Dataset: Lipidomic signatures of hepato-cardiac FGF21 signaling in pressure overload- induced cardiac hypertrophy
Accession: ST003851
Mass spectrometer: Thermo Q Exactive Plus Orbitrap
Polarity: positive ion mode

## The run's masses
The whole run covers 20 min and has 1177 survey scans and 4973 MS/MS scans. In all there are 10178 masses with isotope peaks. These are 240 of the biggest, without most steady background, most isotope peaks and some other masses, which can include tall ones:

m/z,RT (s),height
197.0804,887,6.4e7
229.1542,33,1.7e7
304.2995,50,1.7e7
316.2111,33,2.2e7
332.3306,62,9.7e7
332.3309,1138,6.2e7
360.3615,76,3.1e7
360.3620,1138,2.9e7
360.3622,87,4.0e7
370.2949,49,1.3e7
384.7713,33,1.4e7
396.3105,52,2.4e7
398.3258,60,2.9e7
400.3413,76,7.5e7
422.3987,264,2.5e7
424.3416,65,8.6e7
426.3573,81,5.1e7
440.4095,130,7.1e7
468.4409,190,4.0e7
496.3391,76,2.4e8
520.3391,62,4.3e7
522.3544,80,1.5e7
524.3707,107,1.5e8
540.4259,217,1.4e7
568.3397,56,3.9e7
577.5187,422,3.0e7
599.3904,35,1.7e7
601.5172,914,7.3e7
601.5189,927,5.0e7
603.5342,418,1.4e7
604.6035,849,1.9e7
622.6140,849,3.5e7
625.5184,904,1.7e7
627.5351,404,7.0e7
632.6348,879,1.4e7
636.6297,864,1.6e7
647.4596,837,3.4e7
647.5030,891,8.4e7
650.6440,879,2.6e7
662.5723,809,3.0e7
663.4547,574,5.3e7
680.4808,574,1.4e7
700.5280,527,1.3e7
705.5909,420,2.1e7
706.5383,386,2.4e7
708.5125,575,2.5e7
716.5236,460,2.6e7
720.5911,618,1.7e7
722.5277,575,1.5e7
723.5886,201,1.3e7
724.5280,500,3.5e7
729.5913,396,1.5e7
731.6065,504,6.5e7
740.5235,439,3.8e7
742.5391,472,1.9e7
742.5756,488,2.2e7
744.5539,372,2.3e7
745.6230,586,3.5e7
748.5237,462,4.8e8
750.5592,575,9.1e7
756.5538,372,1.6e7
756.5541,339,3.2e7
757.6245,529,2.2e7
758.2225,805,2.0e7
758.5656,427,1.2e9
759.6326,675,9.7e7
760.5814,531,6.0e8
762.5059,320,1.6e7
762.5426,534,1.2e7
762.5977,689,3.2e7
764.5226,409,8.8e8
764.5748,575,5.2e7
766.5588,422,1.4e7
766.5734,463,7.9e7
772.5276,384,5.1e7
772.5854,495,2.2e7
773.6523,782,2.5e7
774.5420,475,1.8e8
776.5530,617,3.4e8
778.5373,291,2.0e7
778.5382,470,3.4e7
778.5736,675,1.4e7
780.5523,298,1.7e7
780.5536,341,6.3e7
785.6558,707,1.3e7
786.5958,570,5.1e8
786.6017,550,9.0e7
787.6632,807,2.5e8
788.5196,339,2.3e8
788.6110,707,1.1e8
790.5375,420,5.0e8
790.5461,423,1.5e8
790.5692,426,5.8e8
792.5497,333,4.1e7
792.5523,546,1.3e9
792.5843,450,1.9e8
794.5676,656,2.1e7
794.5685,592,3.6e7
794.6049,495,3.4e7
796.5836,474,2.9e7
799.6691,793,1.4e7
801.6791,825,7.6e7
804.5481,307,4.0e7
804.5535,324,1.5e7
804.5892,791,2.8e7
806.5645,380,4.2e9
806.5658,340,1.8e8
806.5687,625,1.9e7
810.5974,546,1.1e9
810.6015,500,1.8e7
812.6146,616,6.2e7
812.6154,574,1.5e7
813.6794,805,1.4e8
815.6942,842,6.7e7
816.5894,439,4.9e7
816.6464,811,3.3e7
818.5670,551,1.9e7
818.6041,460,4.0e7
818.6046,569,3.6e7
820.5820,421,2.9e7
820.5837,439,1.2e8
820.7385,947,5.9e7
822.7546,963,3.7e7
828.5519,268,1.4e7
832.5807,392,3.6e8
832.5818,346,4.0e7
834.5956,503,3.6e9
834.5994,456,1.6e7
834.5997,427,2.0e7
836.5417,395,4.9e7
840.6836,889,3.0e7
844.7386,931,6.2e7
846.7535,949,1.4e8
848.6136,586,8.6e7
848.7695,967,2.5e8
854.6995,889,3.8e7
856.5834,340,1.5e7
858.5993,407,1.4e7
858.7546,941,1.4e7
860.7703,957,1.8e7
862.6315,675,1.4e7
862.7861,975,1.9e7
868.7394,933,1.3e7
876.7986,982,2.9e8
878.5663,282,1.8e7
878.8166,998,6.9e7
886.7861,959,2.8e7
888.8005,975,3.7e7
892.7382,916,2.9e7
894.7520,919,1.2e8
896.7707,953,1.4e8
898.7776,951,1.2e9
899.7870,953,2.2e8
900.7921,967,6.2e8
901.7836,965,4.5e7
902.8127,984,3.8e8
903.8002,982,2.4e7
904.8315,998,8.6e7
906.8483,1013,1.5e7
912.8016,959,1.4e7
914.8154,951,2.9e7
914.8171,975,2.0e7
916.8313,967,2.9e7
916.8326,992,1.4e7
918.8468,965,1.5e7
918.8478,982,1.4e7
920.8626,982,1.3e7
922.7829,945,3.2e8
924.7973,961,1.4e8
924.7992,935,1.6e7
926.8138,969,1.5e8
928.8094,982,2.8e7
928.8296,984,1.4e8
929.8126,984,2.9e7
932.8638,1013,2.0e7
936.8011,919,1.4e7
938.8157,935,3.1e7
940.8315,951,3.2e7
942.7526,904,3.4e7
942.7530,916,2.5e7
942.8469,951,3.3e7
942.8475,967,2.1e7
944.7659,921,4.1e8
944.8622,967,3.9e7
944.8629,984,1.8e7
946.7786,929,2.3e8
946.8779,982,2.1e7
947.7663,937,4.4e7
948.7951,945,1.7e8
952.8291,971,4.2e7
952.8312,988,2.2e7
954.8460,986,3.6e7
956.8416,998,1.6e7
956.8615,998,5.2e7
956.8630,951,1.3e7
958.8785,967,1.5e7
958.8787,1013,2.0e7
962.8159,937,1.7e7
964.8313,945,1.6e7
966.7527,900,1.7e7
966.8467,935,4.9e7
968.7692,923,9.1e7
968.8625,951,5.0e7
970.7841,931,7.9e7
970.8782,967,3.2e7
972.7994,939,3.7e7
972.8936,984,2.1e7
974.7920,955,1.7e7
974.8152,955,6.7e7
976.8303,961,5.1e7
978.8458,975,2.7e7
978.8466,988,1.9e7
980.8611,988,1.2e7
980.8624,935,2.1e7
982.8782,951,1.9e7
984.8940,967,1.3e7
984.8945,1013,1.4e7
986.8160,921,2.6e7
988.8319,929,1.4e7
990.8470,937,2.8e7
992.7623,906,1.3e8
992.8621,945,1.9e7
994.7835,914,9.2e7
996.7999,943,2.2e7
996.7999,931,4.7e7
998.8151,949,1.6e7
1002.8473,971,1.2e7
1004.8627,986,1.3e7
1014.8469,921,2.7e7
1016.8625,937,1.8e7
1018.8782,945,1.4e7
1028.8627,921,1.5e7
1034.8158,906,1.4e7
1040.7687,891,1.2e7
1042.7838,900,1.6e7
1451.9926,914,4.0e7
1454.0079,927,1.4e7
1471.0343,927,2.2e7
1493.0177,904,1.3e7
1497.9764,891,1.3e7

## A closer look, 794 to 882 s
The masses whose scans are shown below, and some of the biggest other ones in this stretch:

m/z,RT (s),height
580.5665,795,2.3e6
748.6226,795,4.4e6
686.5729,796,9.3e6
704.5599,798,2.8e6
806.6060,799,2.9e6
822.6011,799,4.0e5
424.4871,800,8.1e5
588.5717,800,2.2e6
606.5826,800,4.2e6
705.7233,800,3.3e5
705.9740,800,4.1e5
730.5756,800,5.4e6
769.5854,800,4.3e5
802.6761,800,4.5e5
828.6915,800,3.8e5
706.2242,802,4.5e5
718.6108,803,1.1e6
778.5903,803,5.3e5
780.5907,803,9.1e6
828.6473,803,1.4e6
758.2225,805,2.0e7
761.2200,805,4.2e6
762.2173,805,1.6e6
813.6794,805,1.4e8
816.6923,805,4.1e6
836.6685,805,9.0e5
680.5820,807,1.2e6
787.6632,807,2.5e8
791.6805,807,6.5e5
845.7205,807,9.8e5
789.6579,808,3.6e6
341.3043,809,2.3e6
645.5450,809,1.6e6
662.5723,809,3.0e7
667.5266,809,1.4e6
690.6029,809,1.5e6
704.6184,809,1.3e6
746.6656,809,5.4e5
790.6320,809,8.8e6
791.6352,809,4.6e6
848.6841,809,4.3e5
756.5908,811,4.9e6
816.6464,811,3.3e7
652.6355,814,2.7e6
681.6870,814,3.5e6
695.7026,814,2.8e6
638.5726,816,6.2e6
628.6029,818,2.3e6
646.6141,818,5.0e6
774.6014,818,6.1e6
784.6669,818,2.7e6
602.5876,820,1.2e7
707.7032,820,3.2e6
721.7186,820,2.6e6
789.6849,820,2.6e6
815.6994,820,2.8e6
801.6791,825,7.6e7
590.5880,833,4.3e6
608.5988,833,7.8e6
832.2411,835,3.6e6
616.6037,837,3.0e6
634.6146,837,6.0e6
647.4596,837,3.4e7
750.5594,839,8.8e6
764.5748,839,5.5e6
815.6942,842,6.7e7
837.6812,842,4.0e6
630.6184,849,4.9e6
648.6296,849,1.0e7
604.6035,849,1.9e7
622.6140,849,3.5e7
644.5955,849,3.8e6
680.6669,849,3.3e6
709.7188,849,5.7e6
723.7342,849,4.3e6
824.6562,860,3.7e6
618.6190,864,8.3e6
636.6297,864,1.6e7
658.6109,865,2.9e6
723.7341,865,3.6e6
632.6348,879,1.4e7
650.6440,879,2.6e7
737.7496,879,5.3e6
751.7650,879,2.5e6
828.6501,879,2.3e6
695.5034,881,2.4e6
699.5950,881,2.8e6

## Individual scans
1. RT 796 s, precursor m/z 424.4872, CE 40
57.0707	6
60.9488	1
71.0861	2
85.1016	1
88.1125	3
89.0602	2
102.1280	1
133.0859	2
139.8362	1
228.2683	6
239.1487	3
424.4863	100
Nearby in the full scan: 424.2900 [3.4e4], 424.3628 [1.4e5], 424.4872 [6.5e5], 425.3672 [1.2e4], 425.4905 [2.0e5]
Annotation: Best ion formula, uncertain: C29H62N+. This spectrum alone may not be enough to confirm it.
Chance of each structure:
- N-methyl-N-tetradecyltetradecan-1-amine, CCCCCCCCCCCCCCN(C)CCCCCCCCCCCCCC as [M+H]+, p=7%
- butyl-didodecyl-methylazanium, CCCCCCCCCCCC[N+](C)(CCCC)CCCCCCCCCCCC as [M]+, p=3%
- not listed, p=90%
Peaks:
- 424.4863 = C29H62N+ precursor
- 228.2683 = C15H34N+
- 102.1280 = C6H16N+
- 88.1125 = C5H14N+
- 85.1016 = C6H13+
- 71.0861 = C5H11+
- 57.0707 = C4H9+

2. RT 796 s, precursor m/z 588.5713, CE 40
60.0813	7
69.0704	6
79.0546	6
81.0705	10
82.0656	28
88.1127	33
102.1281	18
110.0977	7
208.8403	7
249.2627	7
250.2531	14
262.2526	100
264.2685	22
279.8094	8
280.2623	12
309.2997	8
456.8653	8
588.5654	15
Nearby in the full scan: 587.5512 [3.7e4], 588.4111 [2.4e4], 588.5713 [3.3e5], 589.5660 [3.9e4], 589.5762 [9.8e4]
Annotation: Tentatively the lipid Cer 39:2;O2 (C39H75NO3, [M+H-H2O]+).
Peaks:
- 264.2685 = C18H34N+
- 262.2526 = C18H32N+
- 250.2531 = C17H32N+
- 110.0977 = C7H12N+
- 102.1281 = C6H16N+
- 88.1127 = C5H14N+
- 82.0656 = C5H8N+
- 81.0705 = C6H9+
- 79.0546 = C6H7+
- 69.0704 = C5H9+
- 60.0813 = C3H10N+

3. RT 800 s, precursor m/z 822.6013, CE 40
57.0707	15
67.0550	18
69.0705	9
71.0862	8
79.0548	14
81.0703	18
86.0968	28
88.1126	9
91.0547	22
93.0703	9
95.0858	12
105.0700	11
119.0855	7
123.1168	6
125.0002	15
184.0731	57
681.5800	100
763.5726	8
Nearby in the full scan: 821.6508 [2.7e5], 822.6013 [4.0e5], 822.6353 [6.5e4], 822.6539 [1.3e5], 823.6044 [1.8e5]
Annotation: Best ion formula, uncertain: C47H85NO8P+.
Peaks:
- 184.0731 = C5H15NO4P+
- 125.0002 = C2H6O4P+
- 123.1168 = C9H15+
- 119.0855 = C9H11+
- 105.0700 = C8H9+
- 95.0858 = C7H11+
- 93.0703 = C7H9+
- 91.0547 = C7H7+
- 88.1126 = C5H14N+
- 86.0968 = C5H12N+
- 81.0703 = C6H9+
- 79.0548 = C6H7+
- 71.0862 = C5H11+
- 69.0705 = C5H9+
- 67.0550 = C5H7+
- 57.0707 = C4H9+

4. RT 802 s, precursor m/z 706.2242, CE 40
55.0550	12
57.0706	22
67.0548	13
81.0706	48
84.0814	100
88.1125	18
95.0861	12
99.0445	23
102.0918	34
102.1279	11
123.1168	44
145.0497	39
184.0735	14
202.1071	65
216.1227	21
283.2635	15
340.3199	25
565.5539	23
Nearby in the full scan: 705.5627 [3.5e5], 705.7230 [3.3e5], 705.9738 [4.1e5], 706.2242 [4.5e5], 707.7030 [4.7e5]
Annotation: Small ions: 123.1168 C9H15+, 102.1279 C6H16N+, 95.0861 C7H11+, 88.1125 C5H14N+, 84.0814 C5H10N+, 81.0706 C6H9+, 67.0548 C5H7+, 57.0706 C4H9+, 55.0550 C4H7+. The spectrum may be mixed.

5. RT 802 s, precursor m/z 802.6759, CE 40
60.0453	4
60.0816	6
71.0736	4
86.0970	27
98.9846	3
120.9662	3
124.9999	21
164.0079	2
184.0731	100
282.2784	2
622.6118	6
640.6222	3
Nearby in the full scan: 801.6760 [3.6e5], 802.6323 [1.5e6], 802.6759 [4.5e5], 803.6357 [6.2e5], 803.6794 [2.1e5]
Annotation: Small ions: 86.0970 C5H12N+, 60.0816 C3H10N+. The spectrum may be mixed.

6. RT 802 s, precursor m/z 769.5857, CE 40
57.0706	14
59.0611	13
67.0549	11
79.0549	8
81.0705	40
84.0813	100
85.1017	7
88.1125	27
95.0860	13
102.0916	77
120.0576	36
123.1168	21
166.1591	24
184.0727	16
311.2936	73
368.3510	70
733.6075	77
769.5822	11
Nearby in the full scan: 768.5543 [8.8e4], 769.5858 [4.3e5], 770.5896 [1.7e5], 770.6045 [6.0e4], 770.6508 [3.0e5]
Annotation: Small ions: 166.1591 C11H20N+, 123.1168 C9H15+, 95.0860 C7H11+, 88.1125 C5H14N+, 85.1017 C6H13+, 84.0813 C5H10N+, 81.0705 C6H9+, 79.0549 C6H7+, 67.0549 C5H7+, 59.0611 C2H7N2+, 57.0706 C4H9+.

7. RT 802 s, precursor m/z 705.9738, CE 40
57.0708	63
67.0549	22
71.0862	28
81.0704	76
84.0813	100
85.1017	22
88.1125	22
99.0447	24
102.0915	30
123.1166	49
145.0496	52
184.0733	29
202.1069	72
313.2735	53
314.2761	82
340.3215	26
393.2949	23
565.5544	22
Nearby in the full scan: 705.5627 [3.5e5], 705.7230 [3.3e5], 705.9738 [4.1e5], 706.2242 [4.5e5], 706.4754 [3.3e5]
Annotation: Small ions: 123.1166 C9H15+, 99.0447 C5H7O2+, 88.1125 C5H14N+, 85.1017 C6H13+, 84.0813 C5H10N+, 81.0704 C6H9+, 71.0862 C5H11+, 67.0549 C5H7+, 57.0708 C4H9+. The spectrum may be mixed.

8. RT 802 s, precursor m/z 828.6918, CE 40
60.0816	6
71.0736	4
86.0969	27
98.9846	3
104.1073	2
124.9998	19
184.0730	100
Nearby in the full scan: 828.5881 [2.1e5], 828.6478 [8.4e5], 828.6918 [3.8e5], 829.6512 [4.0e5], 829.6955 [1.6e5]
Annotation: Small ions: 86.0969 C5H12N+, 60.0816 C3H10N+. The spectrum may be mixed.

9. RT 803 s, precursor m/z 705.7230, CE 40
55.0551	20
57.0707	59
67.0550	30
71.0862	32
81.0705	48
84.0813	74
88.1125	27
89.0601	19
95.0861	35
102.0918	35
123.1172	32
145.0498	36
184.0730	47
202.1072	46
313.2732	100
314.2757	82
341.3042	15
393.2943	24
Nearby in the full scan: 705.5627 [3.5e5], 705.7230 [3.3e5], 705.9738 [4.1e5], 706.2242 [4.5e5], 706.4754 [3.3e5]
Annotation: Small ions: 123.1172 C9H15+, 95.0861 C7H11+, 89.0601 C4H9O2+, 88.1125 C5H14N+, 84.0813 C5H10N+, 81.0705 C6H9+, 71.0862 C5H11+, 67.0550 C5H7+, 57.0707 C4H9+, 55.0551 C4H7+. The spectrum may be mixed.

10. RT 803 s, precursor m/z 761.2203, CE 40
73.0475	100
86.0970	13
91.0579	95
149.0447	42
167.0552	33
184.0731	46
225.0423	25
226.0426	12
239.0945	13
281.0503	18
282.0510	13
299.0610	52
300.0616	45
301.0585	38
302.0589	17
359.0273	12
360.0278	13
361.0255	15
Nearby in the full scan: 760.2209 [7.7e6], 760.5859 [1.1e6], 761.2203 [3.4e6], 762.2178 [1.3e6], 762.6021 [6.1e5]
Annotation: Small ions: 86.0970 C5H12N+.

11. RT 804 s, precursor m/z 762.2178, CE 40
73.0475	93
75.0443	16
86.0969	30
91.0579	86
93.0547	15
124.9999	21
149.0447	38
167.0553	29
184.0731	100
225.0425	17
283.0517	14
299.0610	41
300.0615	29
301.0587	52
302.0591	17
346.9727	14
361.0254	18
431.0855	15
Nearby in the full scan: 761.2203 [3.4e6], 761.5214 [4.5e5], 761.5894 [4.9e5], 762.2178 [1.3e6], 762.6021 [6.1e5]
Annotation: Small ions: 93.0547 C3H9O3+, 86.0969 C5H12N+, 75.0443 C3H7O2+.

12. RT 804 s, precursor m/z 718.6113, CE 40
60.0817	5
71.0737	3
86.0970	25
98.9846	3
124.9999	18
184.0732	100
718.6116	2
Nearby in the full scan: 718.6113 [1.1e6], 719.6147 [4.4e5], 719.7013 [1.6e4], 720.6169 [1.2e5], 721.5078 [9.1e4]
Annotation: Best ion formula, uncertain: C41H85NO6P+.
Peaks:
- 718.6116 = C41H85NO6P+ precursor
- 184.0732 = C5H15NO4P+
- 124.9999 = C2H6O4P+
- 86.0970 = C5H12N+
- 60.0817 = C3H10N+

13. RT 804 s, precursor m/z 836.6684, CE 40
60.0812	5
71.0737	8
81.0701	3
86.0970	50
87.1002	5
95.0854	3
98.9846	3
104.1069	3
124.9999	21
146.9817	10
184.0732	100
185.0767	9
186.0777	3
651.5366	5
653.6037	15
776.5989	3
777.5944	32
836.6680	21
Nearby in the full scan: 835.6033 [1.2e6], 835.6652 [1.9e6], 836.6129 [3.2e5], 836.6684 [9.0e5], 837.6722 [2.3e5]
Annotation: Best ion formula, uncertain: C47H93N2NaO6P+. Class: Sphingolipids. The selected precursor is its M+1 isotope peak.

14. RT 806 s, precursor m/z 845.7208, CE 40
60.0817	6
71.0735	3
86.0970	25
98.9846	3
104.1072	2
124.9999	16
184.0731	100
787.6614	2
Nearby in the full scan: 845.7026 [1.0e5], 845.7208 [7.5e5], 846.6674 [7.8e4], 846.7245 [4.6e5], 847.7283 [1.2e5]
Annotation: Small ions: 86.0970 C5H12N+, 60.0817 C3H10N+.

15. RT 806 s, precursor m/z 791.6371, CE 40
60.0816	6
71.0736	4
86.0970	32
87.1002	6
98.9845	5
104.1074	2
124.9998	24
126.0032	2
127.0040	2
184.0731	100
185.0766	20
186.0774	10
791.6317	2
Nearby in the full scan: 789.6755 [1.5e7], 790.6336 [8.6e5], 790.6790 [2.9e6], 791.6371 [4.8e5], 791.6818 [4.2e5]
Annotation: Small ions: 86.0970 C5H12N+, 60.0816 C3H10N+.

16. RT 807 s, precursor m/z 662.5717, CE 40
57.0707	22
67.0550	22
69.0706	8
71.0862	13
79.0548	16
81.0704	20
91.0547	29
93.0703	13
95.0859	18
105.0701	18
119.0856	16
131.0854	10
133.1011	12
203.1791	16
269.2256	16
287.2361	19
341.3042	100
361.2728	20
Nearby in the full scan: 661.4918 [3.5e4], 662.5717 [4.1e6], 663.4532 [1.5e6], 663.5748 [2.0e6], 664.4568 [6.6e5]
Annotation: Level 3: DG 18:0_20:4 | C41H72O5 | [M+NH4]+. Double-bond positions are not determined.
Peaks:
- 361.2728 = C23H37O3+
- 341.3042 = C21H41O3+
- 287.2361 = C20H31O+
- 203.1791 = C15H23+
- 133.1011 = C10H13+
- 131.0854 = C10H11+
- 119.0856 = C9H11+
- 105.0701 = C8H9+
- 95.0859 = C7H11+
- 93.0703 = C7H9+
- 91.0547 = C7H7+
- 81.0704 = C6H9+
- 79.0548 = C6H7+
- 71.0862 = C5H11+
- 69.0706 = C5H9+
- 67.0550 = C5H7+
- 57.0707 = C4H9+

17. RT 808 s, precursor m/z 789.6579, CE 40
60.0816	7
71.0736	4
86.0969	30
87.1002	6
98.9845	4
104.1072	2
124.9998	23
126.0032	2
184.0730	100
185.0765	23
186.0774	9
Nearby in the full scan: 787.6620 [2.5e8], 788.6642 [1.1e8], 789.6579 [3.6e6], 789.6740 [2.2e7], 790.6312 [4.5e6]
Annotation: Small ions: 86.0969 C5H12N+, 60.0816 C3H10N+. The spectrum may be mixed.

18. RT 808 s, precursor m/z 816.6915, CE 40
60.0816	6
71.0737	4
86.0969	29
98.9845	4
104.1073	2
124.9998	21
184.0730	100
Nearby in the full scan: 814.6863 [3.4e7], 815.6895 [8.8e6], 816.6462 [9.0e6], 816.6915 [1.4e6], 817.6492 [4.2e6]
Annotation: Tentatively the lipid SM 39:0;O2 (C44H91N2O6P, [M+CH3CN+H]+). This ion alone may not settle the call. The spectrum may be mixed.
Peaks:
- 124.9998 = C2H6O4P+
- 86.0969 = C5H12N+
- 60.0816 = C3H10N+

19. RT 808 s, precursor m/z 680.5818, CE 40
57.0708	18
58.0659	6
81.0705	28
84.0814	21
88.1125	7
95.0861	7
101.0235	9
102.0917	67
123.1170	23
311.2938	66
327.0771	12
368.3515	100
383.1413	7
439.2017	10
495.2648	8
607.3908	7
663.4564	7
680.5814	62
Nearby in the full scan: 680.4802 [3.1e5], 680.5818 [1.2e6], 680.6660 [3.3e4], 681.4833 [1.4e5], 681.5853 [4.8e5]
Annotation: Best ion formula, uncertain: C41H78NO6+. This spectrum alone may not be enough to confirm it.
Peaks:
- 680.5814 = C41H78NO6+ precursor
- 368.3515 = C23H46NO2+
- 311.2938 = C20H39O2+
- 123.1170 = C9H15+
- 101.0235 = C4H5O3+
- 95.0861 = C7H11+
- 81.0705 = C6H9+
- 57.0708 = C4H9+

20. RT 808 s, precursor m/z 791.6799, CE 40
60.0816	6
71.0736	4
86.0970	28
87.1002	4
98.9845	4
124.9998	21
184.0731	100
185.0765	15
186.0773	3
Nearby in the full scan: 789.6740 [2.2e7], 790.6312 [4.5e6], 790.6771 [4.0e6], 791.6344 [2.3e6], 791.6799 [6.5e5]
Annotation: Probably SM 40:0;O2, C45H93N2O6P, as [M+H]+. The selected precursor is its M+2 isotope peak. The spectrum may be mixed.

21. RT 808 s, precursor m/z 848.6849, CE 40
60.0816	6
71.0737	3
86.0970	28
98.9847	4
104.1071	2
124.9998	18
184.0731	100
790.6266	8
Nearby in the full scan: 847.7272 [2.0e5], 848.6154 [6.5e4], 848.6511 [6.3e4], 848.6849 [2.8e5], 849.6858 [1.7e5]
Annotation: Small ions: 86.0970 C5H12N+, 60.0816 C3H10N+.

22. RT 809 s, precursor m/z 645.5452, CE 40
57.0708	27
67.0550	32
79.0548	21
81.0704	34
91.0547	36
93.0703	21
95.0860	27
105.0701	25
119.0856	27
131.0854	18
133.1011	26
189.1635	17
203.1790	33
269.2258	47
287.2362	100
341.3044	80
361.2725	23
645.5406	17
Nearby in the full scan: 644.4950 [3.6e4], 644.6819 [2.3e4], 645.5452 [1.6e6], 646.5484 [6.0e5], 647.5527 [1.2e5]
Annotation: Elutes with scan 16, and the two masses fit one molecule, C41H72O5, as [M+NH4]+ there and [M+H]+ here. That would make the ion C41H73O5+.
Peaks:
- 645.5406 = C41H73O5+ precursor
- 341.3044 = C21H41O3+
- 287.2362 = C20H31O+
- 269.2258 = C20H29+
- 203.1790 = C15H23+
- 189.1635 = C14H21+
- 133.1011 = C10H13+
- 131.0854 = C10H11+
- 119.0856 = C9H11+
- 105.0701 = C8H9+
- 95.0860 = C7H11+
- 93.0703 = C7H9+
- 91.0547 = C7H7+
- 81.0704 = C6H9+
- 79.0548 = C6H7+
- 67.0550 = C5H7+
- 57.0708 = C4H9+

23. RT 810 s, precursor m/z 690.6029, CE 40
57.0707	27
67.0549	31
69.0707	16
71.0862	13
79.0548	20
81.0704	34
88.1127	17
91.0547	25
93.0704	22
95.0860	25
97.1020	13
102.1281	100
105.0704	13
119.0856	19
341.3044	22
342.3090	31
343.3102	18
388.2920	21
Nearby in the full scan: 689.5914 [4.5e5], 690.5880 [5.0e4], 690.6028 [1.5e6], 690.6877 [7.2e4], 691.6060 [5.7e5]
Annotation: Best ion formula, uncertain: C43H80NO5+.
Peaks:
- 341.3044 = C21H41O3+
- 119.0856 = C9H11+
- 105.0704 = C8H9+
- 97.1020 = C7H13+
- 95.0860 = C7H11+
- 93.0704 = C7H9+
- 91.0547 = C7H7+
- 81.0704 = C6H9+
- 79.0548 = C6H7+
- 71.0862 = C5H11+
- 69.0707 = C5H9+
- 67.0549 = C5H7+
- 57.0707 = C4H9+

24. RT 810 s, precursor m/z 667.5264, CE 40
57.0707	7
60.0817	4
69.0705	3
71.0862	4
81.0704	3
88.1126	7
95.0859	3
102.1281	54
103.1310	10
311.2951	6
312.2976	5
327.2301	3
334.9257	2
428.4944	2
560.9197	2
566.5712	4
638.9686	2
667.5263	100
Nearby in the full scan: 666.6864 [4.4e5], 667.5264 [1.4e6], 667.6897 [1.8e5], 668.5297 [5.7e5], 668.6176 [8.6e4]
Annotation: Elutes with scan 16, and the two masses fit one molecule, C41H72O5, as [M+NH4]+ there and [M+Na]+ here. So this ion is probably C41H72NaO5+.

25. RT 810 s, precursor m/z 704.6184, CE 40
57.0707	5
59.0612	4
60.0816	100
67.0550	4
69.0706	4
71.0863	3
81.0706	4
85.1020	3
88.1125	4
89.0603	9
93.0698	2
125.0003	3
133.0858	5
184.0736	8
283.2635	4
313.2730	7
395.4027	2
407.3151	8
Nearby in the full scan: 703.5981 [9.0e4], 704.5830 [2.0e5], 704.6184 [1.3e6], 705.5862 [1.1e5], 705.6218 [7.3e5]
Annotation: Formula candidates: C44H82NO5+ 0.83. If C44H82NO5+: assigned ions: 407.3151 C25H43O4+, 313.2730 C19H37O3+, 67.0550 C5H7+, 57.0707 C4H9+.

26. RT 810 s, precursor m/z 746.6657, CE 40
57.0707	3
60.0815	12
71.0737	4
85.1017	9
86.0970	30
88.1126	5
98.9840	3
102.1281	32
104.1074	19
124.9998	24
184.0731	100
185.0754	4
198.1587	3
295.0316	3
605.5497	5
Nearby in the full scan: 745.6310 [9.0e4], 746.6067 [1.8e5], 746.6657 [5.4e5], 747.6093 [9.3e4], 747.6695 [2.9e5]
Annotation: Small ions: 104.1074 C5H14NO+, 102.1281 C6H16N+, 88.1126 C5H14N+, 86.0970 C5H12N+, 85.1017 C6H13+, 60.0815 C3H10N+.

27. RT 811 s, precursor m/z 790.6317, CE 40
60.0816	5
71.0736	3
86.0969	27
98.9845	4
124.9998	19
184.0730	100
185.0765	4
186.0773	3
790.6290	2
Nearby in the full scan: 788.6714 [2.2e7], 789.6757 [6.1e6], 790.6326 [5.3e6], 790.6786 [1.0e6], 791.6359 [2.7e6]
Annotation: [M+H]+ of PC 36:0, C44H88NO8P (rule-based lipid annotation). Sum composition; the individual chains are not resolved.
Peaks:
- 790.6290 = C44H89NO8P+ precursor
- 184.0730 = C5H15NO4P+
- 124.9998 = C2H6O4P+
- 86.0969 = C5H12N+
- 60.0816 = C3H10N+

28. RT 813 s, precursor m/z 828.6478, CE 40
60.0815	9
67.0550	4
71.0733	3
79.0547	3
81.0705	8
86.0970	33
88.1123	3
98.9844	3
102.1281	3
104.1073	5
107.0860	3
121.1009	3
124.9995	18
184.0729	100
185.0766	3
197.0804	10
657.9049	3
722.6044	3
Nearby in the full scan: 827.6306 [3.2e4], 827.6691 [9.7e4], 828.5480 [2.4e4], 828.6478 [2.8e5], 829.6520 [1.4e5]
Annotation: Ion formula C47H91NO8P+; adduct and structure open.
Peaks:
- 197.0804 = C10H13O4+
- 184.0729 = C5H15NO4P+
- 124.9995 = C2H6O4P+
- 104.1073 = C5H14NO+
- 86.0970 = C5H12N+
- 81.0705 = C6H9+
- 67.0550 = C5H7+
- 60.0815 = C3H10N+

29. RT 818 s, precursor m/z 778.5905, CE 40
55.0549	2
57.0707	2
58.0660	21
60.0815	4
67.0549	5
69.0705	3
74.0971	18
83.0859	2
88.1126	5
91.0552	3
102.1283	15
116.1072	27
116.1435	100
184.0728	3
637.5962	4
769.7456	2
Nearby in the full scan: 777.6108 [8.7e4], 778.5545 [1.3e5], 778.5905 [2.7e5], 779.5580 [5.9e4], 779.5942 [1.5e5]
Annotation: Small ions: 116.1435 C7H18N+, 102.1283 C6H16N+, 88.1126 C5H14N+, 74.0971 C4H12N+, 67.0549 C5H7+, 58.0660 C3H8N+.

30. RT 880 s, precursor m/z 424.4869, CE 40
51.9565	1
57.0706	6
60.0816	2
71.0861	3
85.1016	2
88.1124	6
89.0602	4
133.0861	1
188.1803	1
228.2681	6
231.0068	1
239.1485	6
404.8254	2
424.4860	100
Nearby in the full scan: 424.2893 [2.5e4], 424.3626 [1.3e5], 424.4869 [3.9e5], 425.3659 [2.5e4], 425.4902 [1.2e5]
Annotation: Small ions: 89.0602 C4H9O2+, 88.1124 C5H14N+, 85.1016 C6H13+, 71.0861 C5H11+, 60.0816 C3H10N+, 57.0706 C4H9+.

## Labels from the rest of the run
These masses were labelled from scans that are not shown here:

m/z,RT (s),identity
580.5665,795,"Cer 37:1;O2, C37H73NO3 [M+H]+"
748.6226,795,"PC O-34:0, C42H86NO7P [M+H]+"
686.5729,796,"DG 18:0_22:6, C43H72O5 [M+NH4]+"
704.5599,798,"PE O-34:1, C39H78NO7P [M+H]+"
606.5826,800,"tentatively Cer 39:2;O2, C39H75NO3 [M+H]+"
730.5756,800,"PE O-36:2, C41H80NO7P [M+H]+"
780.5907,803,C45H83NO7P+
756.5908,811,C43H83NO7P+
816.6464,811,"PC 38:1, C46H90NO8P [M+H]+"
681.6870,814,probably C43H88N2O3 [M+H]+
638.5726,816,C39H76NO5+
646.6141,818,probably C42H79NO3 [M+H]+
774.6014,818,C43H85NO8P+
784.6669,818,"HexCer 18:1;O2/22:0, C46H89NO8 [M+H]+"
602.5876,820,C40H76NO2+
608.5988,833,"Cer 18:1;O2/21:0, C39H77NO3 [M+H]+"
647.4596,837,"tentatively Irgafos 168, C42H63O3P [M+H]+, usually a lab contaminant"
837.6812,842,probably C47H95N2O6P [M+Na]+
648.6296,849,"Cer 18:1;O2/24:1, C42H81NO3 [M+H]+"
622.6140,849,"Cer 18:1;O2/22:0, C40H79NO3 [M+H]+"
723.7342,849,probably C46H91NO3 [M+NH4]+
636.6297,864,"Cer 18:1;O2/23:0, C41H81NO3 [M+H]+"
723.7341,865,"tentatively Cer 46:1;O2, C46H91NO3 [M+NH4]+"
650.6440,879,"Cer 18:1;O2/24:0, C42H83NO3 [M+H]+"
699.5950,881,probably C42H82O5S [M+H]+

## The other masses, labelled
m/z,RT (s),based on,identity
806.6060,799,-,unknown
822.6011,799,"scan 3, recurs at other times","tentatively C47H85NO8P+ (perhaps background, or a peak's tail)"
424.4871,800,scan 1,tentatively C29H62N+
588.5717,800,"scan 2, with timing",probably [M+H-H2O]+ of the molecule that gives 606.5826 (tentatively Cer 39:2;O2)
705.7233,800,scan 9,unknown
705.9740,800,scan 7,unknown
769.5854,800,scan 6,unknown
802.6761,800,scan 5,unknown
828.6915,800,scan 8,unknown
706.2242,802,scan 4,unknown
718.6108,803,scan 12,tentatively C41H85NO6P+
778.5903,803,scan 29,unknown
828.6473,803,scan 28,C47H91NO8P+
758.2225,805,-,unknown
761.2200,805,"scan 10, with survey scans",probably an isotope peak of 758.2225
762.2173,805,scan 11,unknown
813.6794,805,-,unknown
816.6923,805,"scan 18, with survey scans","probably an isotope peak of 813.6794, and not the ion that its scan alone suggests"
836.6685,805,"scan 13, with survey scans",probably an isotope peak of 835.6650
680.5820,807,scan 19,tentatively C41H78NO6+
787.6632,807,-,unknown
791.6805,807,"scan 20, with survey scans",probably an isotope peak of 787.6632
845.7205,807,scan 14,unknown
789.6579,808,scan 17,unknown
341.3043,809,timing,probably an in-source fragment of the molecule that gives 662.5723 (DG 18:0_20:4)
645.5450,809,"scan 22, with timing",probably [M+H]+ of the molecule that gives 662.5723 (DG 18:0_20:4)
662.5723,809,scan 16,"DG 18:0_20:4, C41H72O5 [M+NH4]+"
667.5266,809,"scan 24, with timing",probably [M+Na]+ of the molecule that gives 662.5723 (DG 18:0_20:4)
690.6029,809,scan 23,tentatively C43H80NO5+
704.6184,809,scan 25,unknown
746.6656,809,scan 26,unknown
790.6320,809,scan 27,"PC 36:0, C44H88NO8P [M+H]+"
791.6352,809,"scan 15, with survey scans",probably an isotope peak of 790.6320
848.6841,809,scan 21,unknown
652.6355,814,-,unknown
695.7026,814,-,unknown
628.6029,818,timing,probably [M+H-H2O]+ of the molecule that gives 646.6141 (C42H79NO3)
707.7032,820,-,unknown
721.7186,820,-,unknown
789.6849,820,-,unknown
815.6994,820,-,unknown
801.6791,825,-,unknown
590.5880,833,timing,probably [M+H-H2O]+ of the molecule that gives 608.5988 (Cer 18:1;O2/21:0)
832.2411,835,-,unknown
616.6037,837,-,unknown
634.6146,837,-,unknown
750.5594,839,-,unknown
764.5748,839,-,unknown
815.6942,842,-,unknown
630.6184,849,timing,probably [M+H-H2O]+ of the molecule that gives 648.6296 (Cer 18:1;O2/24:1)
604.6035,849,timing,probably [M+H-H2O]+ of the molecule that gives 622.6140 (Cer 18:1;O2/22:0)
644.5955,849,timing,probably [M+Na]+ of the molecule that gives 622.6140 (Cer 18:1;O2/22:0)
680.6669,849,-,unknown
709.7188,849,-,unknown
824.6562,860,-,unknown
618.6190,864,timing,probably [M+H-H2O]+ of the molecule that gives 636.6297 (Cer 18:1;O2/23:0)
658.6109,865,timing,probably [M+Na]+ of the molecule that gives 636.6297 (Cer 18:1;O2/23:0)
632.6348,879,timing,probably [M+H-H2O]+ of the molecule that gives 650.6440 (Cer 18:1;O2/24:0)
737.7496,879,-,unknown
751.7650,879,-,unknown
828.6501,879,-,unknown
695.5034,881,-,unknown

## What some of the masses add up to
- At 800 s, 2 masses probably come from one molecule, tentatively Cer 39:2;O2 (C39H75NO3): 606.5826 [M+H]+ and 588.5717 [M+H-H2O]+.
- At 809 s, 4 masses probably come from one molecule, DG 18:0_20:4 (C41H72O5): 662.5723 [M+NH4]+, 645.5450 [M+H]+, 667.5266 [M+Na]+ and 341.3043 fragment.
- At 818 s, 2 masses probably come from one molecule, C42H79NO3: 646.6141 [M+H]+ and 628.6029 [M+H-H2O]+.
- At 833 s, 2 masses probably come from one molecule, Cer 18:1;O2/21:0 (C39H77NO3): 608.5988 [M+H]+ and 590.5880 [M+H-H2O]+.
- At 849 s, 2 masses probably come from one molecule, Cer 18:1;O2/24:1 (C42H81NO3): 648.6296 [M+H]+ and 630.6184 [M+H-H2O]+.
- At 849 s, 3 masses probably come from one molecule, Cer 18:1;O2/22:0 (C40H79NO3): 622.6140 [M+H]+, 644.5955 [M+Na]+ and 604.6035 [M+H-H2O]+.
- At 864 s, 3 masses probably come from one molecule, Cer 18:1;O2/23:0 (C41H81NO3): 636.6297 [M+H]+, 658.6109 [M+Na]+ and 618.6190 [M+H-H2O]+.
- At 879 s, 2 masses probably come from one molecule, Cer 18:1;O2/24:0 (C42H83NO3): 650.6440 [M+H]+ and 632.6348 [M+H-H2O]+.